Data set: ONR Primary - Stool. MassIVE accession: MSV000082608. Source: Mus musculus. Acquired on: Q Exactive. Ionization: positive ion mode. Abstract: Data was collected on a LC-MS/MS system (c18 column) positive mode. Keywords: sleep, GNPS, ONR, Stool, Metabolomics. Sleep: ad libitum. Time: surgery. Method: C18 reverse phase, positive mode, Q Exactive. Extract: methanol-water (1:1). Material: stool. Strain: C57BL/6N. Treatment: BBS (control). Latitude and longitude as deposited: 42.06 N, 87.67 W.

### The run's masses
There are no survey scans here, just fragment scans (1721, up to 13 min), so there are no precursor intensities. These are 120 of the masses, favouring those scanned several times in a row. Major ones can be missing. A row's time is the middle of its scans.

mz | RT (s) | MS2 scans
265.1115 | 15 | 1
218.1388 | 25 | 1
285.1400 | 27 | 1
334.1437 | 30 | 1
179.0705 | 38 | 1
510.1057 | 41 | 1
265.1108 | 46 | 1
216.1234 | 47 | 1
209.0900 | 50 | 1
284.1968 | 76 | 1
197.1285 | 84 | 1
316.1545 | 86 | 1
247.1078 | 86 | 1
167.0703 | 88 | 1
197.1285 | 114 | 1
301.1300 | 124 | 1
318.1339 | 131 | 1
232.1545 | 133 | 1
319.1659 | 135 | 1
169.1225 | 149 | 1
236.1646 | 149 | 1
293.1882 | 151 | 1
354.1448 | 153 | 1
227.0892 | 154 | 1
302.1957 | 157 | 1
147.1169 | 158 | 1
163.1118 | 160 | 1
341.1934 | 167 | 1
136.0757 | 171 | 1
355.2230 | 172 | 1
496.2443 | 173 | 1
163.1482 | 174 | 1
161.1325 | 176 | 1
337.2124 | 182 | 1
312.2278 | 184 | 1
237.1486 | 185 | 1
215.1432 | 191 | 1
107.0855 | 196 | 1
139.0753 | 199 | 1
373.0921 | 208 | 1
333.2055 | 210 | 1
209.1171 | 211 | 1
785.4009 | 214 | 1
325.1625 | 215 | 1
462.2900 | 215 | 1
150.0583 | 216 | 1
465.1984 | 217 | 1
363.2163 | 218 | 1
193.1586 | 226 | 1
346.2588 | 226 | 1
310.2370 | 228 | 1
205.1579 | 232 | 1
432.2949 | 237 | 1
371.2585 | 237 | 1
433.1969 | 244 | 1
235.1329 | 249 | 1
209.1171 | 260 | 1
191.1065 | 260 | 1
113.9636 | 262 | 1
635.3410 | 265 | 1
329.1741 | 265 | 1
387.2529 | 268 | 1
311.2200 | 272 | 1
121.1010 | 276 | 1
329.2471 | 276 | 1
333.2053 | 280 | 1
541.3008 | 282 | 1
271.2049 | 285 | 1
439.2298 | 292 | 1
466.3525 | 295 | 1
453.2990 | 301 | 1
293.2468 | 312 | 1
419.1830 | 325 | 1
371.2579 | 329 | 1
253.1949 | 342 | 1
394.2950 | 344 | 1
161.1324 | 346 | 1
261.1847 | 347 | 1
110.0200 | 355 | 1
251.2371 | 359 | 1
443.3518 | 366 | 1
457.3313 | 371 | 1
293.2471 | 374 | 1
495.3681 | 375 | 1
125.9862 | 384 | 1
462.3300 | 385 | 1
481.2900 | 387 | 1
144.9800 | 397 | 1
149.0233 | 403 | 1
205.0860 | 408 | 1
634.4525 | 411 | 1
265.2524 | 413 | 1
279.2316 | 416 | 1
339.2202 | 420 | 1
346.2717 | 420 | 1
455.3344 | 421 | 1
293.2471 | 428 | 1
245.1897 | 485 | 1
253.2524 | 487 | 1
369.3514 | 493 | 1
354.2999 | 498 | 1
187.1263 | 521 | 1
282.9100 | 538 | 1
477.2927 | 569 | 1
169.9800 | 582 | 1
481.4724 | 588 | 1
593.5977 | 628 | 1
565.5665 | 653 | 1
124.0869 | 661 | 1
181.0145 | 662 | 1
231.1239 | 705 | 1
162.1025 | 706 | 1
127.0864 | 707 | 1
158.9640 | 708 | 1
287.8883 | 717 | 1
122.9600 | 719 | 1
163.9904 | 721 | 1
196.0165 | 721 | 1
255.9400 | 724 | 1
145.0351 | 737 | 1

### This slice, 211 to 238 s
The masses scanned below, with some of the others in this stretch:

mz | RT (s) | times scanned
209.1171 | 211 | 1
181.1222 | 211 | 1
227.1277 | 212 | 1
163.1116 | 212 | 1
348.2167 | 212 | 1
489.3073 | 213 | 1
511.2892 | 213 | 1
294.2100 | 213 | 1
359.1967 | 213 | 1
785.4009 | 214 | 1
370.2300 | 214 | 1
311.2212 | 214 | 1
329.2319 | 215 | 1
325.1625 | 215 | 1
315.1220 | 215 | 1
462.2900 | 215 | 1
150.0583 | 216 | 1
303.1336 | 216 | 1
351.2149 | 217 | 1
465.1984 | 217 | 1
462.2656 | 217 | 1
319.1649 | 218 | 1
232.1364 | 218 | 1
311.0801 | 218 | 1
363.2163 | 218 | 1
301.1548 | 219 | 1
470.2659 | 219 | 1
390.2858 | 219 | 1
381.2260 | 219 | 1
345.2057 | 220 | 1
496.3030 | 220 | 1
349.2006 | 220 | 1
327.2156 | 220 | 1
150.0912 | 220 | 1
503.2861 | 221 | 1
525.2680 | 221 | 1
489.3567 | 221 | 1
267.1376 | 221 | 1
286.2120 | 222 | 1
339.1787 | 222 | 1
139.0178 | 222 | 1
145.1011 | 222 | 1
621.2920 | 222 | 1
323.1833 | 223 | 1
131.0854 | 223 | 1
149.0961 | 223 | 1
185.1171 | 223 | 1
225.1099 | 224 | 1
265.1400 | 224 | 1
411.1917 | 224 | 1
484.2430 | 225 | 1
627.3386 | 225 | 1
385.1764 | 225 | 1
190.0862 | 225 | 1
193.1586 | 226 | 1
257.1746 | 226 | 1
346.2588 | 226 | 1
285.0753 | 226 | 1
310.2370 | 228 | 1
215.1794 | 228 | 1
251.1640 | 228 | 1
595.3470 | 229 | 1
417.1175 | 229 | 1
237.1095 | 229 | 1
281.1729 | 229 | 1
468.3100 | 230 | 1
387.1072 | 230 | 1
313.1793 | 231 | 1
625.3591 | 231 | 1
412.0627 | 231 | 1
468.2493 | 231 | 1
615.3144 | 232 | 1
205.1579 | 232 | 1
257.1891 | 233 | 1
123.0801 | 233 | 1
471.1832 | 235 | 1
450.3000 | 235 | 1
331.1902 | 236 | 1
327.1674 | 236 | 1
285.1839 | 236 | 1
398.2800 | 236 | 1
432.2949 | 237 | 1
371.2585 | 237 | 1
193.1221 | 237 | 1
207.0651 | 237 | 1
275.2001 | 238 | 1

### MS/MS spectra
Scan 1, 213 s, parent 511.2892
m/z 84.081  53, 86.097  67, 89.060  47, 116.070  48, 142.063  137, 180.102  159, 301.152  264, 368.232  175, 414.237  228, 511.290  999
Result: Likely formula C26H40N4O5 ([M+Na]+, ion C26H40N4NaO5+). Likely class: Polypeptides.
Fragment ions:
  84.081 C5H10N+
  86.097 C5H12N+
  116.070 C5H10NO2+
  142.063 C8H9NNa+
  180.102 C10H14NO2+
  301.152 C15H22N2NaO3+
  368.232 C22H30N3O2+
  511.290 C26H40N4NaO5+ precursor

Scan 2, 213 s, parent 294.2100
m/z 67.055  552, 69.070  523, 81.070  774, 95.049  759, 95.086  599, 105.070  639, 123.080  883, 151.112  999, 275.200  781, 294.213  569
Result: By mass alone: 81.070 C6H9+, 69.070 C5H9+, 67.055 C5H7+.

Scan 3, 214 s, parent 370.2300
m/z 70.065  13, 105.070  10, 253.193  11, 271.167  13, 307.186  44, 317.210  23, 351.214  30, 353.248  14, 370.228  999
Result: By mass alone: 105.070 C8H9+, 70.065 C4H8N+.

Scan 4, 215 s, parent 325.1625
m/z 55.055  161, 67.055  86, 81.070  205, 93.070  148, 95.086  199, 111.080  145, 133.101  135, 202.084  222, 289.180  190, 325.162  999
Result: By mass alone: 133.101 C10H13+, 111.080 C7H11O+, 95.086 C7H11+, 93.070 C7H9+, 81.070 C6H9+, 67.055 C5H7+, 55.055 C4H7+.

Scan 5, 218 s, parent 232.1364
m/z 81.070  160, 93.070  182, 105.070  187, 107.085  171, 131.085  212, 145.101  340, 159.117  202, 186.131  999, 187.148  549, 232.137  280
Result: Ion formula probably C11H22NO2S+.
Fragment ions:
  81.070 C6H9+
  93.070 C7H9+
  105.070 C8H9+
  107.085 C8H11+
  131.085 C10H11+
  145.101 C11H13+
  186.131 C10H20NS+
  232.137 C11H22NO2S+ precursor
Chance of each structure for C11H21NO2S [M+H]+:
  0.15 2-heptyl-1,3-thiazolidine-4-carboxylic acid, CCCCCCCC1NC(C(=O)O)CS1
  0.85 not listed

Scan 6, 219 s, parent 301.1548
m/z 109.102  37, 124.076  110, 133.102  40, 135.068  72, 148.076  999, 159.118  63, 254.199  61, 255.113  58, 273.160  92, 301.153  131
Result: Ion formula probably C17H21N2O3+.
Fragment ions:
  124.076 C7H10NO+
  133.102 C10H13+
  148.076 C9H10NO+
  159.118 C12H15+
  255.113 C15H15N2O2+
  273.160 C16H21N2O2+
  301.153 C17H21N2O3+ precursor

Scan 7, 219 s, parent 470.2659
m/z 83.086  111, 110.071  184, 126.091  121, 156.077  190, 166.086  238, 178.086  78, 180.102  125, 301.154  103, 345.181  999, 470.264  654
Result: Ion formula probably C26H36N3O5+. May be an in-source fragment.
Fragment ions:
  83.086 C6H11+
  110.071 C5H8N3+
  126.091 C7H12NO+
  156.077 C6H10N3O2+
  166.086 C9H12NO2+
  178.086 C10H12NO2+
  180.102 C10H14NO2+
  301.154 C17H21N2O3+
  345.181 C19H25N2O4+
  470.264 C26H36N3O5+ precursor

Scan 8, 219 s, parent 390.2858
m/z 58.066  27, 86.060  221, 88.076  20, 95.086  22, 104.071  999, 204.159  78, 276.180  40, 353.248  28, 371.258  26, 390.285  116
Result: By mass alone: 104.071 C4H10NO2+, 86.060 C4H8NO+. Candidate ion formulas, none certain: C20H40NO6+, score 0.45.

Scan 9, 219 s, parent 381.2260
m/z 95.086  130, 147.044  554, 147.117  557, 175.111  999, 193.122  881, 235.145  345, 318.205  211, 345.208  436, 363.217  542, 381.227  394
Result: The ion is C21H33O6+. A better scan would help confirm this.
Fragment ions:
  95.086 C7H11+
  147.044 C9H7O2+
  147.117 C11H15+
  175.111 C12H15O+
  193.122 C12H17O2+
  363.217 C21H31O5+
  381.227 C21H33O6+ precursor

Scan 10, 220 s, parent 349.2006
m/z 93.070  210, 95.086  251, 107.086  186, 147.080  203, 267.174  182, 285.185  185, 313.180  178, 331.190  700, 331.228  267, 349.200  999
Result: Losses from the precursor: H2O to 331.190, 2 H2O to 313.180, CH2O2 + H2O to 285.185. By mass alone: 107.086 C8H11+, 95.086 C7H11+, 93.070 C7H9+.

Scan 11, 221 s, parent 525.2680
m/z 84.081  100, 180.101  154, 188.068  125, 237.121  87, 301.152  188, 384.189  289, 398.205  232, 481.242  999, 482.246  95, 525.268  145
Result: Likely formula C26H38N4O6 ([M+Na]+, ion C26H38N4NaO6+). Another ion of the same compound would help confirm this.
Fragment ions:
  84.081 C5H10N+
  180.101 C10H14NO2+
  188.068 C9H11NNaO2+
  237.121 C10H18N2NaO3+
  384.189 C19H27N3NaO4+
  398.205 C20H29N3NaO4+
  481.242 C24H34N4NaO5+
  525.268 C26H38N4NaO6+ precursor

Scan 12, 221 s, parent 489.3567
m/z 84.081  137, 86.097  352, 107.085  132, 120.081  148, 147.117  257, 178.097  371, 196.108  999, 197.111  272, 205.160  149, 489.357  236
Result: By mass alone: 147.117 C11H15+, 120.081 C8H10N+, 107.085 C8H11+, 86.097 C5H12N+, 84.081 C5H10N+.

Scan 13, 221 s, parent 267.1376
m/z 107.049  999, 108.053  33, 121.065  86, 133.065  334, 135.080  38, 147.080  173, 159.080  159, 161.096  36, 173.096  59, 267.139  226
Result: Likely formula C18H18O2 ([M+H]+, ion C18H19O2+).
Fragment ions:
  107.049 C7H7O+
  121.065 C8H9O+
  133.065 C9H9O+
  147.080 C10H11O+
  159.080 C11H11O+
  173.096 C12H13O+
  267.139 C18H19O2+ precursor
Chance of each structure for C18H18O2 [M+H]+:
  0.08 4b,5,6,10b,11,12-hexahydrochrysene-2,8-diol, Oc1ccc2c(c1)CCC1c3ccc(O)cc3CCC21
  0.05 Oc1ccc2c(c1)CCC1(C2)Cc2ccc(O)cc2C1
  0.04 Oc1ccc2c(c1)CC1(CC2)Cc2ccc(O)cc2C1
  0.83 not listed

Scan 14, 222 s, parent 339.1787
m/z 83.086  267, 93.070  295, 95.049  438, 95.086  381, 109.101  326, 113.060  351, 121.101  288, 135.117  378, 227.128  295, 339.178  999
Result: By mass alone: 135.117 C10H15+, 121.101 C9H13+, 113.060 C6H9O2+, 109.101 C8H13+, 95.086 C7H11+, 95.049 C6H7O+, 93.070 C7H9+, 83.086 C6H11+. Candidate ion formulas, none certain: C12H28N4O5P+, score 0.23; C17H24N4NaO2+, score 0.12.

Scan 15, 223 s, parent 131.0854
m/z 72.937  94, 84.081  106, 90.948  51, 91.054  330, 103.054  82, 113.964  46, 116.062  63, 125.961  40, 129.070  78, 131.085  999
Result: Losses from the precursor: C2H4 to 103.054. By mass alone: 129.070 C10H9+, 103.054 C8H7+, 91.054 C7H7+.

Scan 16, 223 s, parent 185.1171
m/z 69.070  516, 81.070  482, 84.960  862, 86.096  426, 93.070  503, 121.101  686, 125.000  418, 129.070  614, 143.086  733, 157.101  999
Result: Losses from the precursor: CH2O2 + H2O to 121.101. By mass alone: 121.101 C9H13+, 93.070 C7H9+, 81.070 C6H9+, 69.070 C5H9+.

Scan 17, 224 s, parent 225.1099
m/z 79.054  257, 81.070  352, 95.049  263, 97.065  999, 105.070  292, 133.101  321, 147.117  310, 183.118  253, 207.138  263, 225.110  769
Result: Ion formula probably C10H18NaO4+.
Fragment ions:
  79.054 C6H7+
  81.070 C6H9+
  95.049 C6H7O+
  97.065 C6H9O+
  105.070 C8H9+
  133.101 C10H13+
  225.110 C10H18NaO4+ precursor
Chance of each structure for C10H18O4 [M+Na]+:
  0.12 Sebacic acid, O=C(O)CCCCCCCCC(=O)O
  0.88 not listed

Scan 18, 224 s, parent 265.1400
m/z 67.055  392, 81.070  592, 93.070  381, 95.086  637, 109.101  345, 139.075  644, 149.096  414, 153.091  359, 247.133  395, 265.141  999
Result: By mass alone: 153.091 C9H13O2+, 139.075 C8H11O2+, 109.101 C8H13+, 95.086 C7H11+, 93.070 C7H9+, 81.070 C6H9+, 67.055 C5H7+. Candidate ion formulas, none certain: C10H21N2O6+, score 0.11.

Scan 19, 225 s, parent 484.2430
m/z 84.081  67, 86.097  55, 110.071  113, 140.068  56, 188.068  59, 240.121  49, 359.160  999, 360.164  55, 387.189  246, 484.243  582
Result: By mass alone: 110.071 C5H8N3+, 86.097 C5H12N+, 84.081 C5H10N+.

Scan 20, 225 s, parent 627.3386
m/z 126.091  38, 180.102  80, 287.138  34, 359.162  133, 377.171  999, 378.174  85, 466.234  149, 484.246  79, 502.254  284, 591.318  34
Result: Ion formula probably C33H47N4O8+.
Fragment ions:
  180.102 C10H14NO2+
  359.162 C22H21N3O2+•
  377.171 C19H25N2O6+
  466.234 C26H32N3O5+
  502.254 C26H36N3O7+

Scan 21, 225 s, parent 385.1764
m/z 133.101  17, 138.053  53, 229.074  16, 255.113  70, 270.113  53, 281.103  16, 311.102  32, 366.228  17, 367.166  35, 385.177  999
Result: Ion formula probably C21H25N2O5+. A better scan would help confirm this.
Fragment ions:
  133.101 C10H13+
  229.074 C13H11NO3+•
  255.113 C15H15N2O2+
  270.113 C16H16NO3+
  311.102 C17H15N2O4+
  367.166 C21H23N2O4+
  385.177 C21H25N2O5+ precursor

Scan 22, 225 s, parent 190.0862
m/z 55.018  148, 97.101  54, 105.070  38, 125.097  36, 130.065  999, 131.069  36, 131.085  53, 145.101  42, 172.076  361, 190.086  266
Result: Likely Indole-3-propionic acid, O=C(O)CCc1c[nH]c2ccccc12 (C11H11NO2, [M+H]+).
Fragment ions:
  55.018 C3H3O+
  130.065 C9H8N+ indolylmethyl (quinolinium)
  131.085 C10H11+
  172.076 C11H10NO+
  190.086 C11H12NO2+ precursor
Chance of each structure for C11H11NO2 [M+H]+:
  0.80 Indole-3-propionic acid, O=C(O)CCc1c[nH]c2ccccc12
  0.20 not listed

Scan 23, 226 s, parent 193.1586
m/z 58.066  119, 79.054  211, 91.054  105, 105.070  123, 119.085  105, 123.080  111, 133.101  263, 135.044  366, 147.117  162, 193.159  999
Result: The ion is C13H21O+.
Fragment ions:
  79.054 C6H7+
  91.054 C7H7+
  105.070 C8H9+
  119.085 C9H11+
  123.080 C8H11O+
  133.101 C10H13+
  147.117 C11H15+
  193.159 C13H21O+ precursor

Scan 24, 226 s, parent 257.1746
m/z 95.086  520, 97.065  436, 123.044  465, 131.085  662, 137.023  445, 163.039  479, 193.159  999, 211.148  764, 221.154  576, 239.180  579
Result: Ion formula probably C14H25O4+.
Fragment ions:
  95.086 C7H11+
  97.065 C6H9O+
  123.044 C7H7O2+
  131.085 C10H11+
  193.159 C13H21O+
  221.154 C14H21O2+

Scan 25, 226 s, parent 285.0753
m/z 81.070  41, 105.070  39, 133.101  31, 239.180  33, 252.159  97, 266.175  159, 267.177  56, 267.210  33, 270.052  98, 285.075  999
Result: The ion is C16H13O5+. A better scan would help confirm this.

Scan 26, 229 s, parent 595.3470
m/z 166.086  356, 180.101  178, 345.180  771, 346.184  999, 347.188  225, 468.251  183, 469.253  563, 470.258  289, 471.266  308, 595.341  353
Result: By mass alone: 166.086 C9H12NO2+.

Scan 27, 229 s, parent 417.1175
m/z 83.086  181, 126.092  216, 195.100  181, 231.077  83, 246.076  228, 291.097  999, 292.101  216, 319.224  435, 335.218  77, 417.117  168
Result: The ion is C21H21O9+. A better scan would help confirm this. Some main peaks are unassigned, so the spectrum may be mixed.

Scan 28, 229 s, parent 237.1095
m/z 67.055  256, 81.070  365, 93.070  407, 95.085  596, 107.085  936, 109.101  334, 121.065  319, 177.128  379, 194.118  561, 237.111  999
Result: By mass alone: 109.101 C8H13+, 107.085 C8H11+, 95.085 C7H11+, 93.070 C7H9+, 81.070 C6H9+, 67.055 C5H7+.

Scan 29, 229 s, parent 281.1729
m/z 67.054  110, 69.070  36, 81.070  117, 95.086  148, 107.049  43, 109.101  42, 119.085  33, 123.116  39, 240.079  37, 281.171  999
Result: By mass alone: 123.116 C9H15+, 119.085 C9H11+, 109.101 C8H13+, 107.049 C7H7O+, 95.086 C7H11+, 81.070 C6H9+, 69.070 C5H9+, 67.054 C5H7+.

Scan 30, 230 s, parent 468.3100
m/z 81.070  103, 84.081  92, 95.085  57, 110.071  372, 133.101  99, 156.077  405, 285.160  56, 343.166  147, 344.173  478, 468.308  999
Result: Ion formula probably C29H42NO4+. A better scan would help confirm this.

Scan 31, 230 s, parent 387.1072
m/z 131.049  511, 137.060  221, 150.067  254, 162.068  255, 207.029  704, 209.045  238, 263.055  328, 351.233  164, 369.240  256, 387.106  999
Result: Likely formula C20H18O8 ([M+H]+, ion C20H19O8+). Likely class: Coumarinolignans.
Fragment ions:
  131.049 C9H7O+
  137.060 C8H9O2+
  150.067 C9H10O2+•
  162.068 C10H10O2+•
  207.029 C10H7O5+
  209.045 C10H9O5+
  263.055 C13H11O6+
  387.106 C20H19O8+ precursor
Chance of each structure for C20H18O8 [M+H]+:
  0.13 Cleomiscosin B, COc1cc(C2Oc3c(c(OC)cc4ccc(=O)oc34)OC2CO)ccc1O
  0.12 Cleomiscosin A, COc1cc(C2Oc3c(OC)cc4ccc(=O)oc4c3OC2CO)ccc1O
  0.75 not listed

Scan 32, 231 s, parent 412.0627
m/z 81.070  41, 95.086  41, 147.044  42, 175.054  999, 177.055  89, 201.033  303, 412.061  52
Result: Unknown.

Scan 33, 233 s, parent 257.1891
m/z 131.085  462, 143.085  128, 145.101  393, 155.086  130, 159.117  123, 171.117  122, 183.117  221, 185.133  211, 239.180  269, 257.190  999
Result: By mass alone: 171.117 C13H15+, 159.117 C12H15+, 145.101 C11H13+, 143.085 C11H11+, 131.085 C10H11+.

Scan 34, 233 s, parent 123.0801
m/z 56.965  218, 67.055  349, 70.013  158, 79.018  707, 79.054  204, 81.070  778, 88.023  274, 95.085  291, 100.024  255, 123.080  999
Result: Likely formula C8H10O ([M+H]+, ion C8H11O+).
Fragment ions:
  67.055 C5H7+
  79.018 C5H3O+
  79.054 C6H7+
  81.070 C6H9+
  95.085 C7H11+
  123.080 C8H11O+ precursor

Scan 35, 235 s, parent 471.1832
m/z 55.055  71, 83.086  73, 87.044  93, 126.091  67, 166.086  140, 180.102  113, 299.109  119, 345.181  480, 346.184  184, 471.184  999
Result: By mass alone: 126.091 C7H12NO+, 87.044 C4H7O2+, 83.086 C6H11+, 55.055 C4H7+.

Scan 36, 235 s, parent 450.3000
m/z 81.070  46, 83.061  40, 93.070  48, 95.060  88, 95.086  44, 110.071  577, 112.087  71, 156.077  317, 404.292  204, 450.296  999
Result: By mass alone: 156.077 C6H10N3O2+, 112.087 C5H10N3+, 110.071 C5H8N3+, 95.086 C7H11+, 95.060 C5H7N2+, 93.070 C7H9+, 83.061 C4H7N2+, 81.070 C6H9+.

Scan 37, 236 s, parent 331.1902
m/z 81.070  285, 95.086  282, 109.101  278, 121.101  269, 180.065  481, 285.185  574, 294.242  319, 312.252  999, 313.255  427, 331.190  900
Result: The ion is C20H27O4+.
Fragment ions:
  81.070 C6H9+
  95.086 C7H11+
  109.101 C8H13+
  121.101 C9H13+
  285.185 C19H25O2+
  331.190 C20H27O4+ precursor

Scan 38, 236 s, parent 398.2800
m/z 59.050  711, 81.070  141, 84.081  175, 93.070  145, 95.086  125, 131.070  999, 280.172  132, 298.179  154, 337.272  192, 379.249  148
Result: By mass alone: 131.070 C6H11O3+, 95.086 C7H11+, 93.070 C7H9+, 84.081 C5H10N+, 81.070 C6H9+, 59.050 C3H7O+.

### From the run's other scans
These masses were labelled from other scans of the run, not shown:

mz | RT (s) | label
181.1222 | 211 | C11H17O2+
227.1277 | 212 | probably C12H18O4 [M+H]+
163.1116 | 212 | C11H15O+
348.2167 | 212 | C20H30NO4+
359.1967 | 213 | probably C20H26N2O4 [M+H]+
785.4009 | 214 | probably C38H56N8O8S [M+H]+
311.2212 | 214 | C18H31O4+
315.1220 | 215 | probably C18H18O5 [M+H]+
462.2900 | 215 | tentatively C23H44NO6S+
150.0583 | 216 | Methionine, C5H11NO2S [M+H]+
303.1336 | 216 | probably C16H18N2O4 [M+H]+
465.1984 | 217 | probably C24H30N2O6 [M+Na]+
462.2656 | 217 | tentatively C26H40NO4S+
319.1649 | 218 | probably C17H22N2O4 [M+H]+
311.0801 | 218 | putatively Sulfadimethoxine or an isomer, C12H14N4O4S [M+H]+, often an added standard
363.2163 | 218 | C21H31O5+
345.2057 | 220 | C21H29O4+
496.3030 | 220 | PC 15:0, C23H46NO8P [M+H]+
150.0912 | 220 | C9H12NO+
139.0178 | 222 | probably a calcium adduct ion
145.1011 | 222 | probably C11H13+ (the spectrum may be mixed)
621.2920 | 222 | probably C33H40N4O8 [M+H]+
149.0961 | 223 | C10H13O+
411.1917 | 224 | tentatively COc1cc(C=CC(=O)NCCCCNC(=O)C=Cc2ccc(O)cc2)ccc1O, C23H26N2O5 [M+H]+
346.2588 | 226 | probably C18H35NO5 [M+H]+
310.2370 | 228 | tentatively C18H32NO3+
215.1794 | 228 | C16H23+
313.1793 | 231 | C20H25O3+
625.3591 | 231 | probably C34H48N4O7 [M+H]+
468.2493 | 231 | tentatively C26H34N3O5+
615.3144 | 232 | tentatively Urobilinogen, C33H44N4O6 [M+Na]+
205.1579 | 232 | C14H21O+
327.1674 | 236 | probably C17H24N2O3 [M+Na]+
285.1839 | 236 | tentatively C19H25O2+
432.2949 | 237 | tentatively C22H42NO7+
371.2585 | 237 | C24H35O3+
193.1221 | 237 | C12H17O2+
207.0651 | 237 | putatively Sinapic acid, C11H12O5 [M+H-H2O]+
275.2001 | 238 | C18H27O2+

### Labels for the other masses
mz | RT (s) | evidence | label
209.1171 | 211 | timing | probably [M+H-H2O]+ of the molecule that gives 227.1277 (C12H18O4)
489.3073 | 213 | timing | probably [M+H]+ of the molecule that gives 511.2892 (C26H40N4O5)
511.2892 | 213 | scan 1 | probably C26H40N4O5 [M+Na]+
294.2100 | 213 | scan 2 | unlabelled
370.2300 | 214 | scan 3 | unlabelled
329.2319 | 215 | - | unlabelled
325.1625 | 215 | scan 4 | unlabelled
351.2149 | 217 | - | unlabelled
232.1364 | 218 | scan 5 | tentatively C11H22NO2S+
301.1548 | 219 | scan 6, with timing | probably [M+H-H2O]+ of the molecule that gives 319.1649 (C17H22N2O4)
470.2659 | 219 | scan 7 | tentatively C26H36N3O5+
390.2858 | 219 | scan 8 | unlabelled
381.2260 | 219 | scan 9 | probably C21H33O6+
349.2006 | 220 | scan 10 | unlabelled
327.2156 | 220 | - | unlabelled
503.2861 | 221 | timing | probably [M+H]+ of the molecule that gives 525.2680 (C26H38N4O6)
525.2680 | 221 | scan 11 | probably C26H38N4O6 [M+Na]+
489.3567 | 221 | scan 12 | unlabelled
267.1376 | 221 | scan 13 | probably C18H18O2 [M+H]+
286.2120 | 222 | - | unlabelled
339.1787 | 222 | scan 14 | unlabelled
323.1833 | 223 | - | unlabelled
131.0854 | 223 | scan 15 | unlabelled
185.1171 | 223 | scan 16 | unlabelled
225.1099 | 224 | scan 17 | tentatively C10H18NaO4+
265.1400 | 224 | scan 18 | unlabelled
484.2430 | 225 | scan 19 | unlabelled
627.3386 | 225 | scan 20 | tentatively C33H47N4O8+
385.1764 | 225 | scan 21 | tentatively C21H25N2O5+
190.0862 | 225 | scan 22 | likely Indole-3-propionic acid, C11H11NO2 [M+H]+
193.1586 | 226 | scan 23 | C13H21O+
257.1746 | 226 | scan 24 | tentatively C14H25O4+
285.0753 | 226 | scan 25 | probably C16H13O5+
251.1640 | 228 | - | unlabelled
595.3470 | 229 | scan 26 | unlabelled
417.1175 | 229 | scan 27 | probably C21H21O9+ (the spectrum may be mixed)
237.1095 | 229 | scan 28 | unlabelled
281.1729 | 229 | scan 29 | unlabelled
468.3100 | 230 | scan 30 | tentatively C29H42NO4+
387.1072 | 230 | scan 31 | probably C20H18O8 [M+H]+
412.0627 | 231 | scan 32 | unlabelled
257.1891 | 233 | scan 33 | unlabelled
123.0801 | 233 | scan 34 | probably C8H10O [M+H]+
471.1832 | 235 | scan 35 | unlabelled
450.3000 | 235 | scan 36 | unlabelled
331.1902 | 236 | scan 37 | C20H27O4+
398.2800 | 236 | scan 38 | unlabelled

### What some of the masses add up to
- At 212 s, 2 masses probably come from one molecule, C12H18O4: 227.1277 [M+H]+ and 209.1171 [M+H-H2O]+.
- At 213 s, 2 masses probably come from one molecule, C26H40N4O5: 511.2892 [M+Na]+ and 489.3073 [M+H]+.
- At 218 s, 2 masses probably come from one molecule, C17H22N2O4: 319.1649 [M+H]+ and 301.1548 [M+H-H2O]+.
- At 221 s, 2 masses probably come from one molecule, C26H38N4O6: 525.2680 [M+Na]+ and 503.2861 [M+H]+.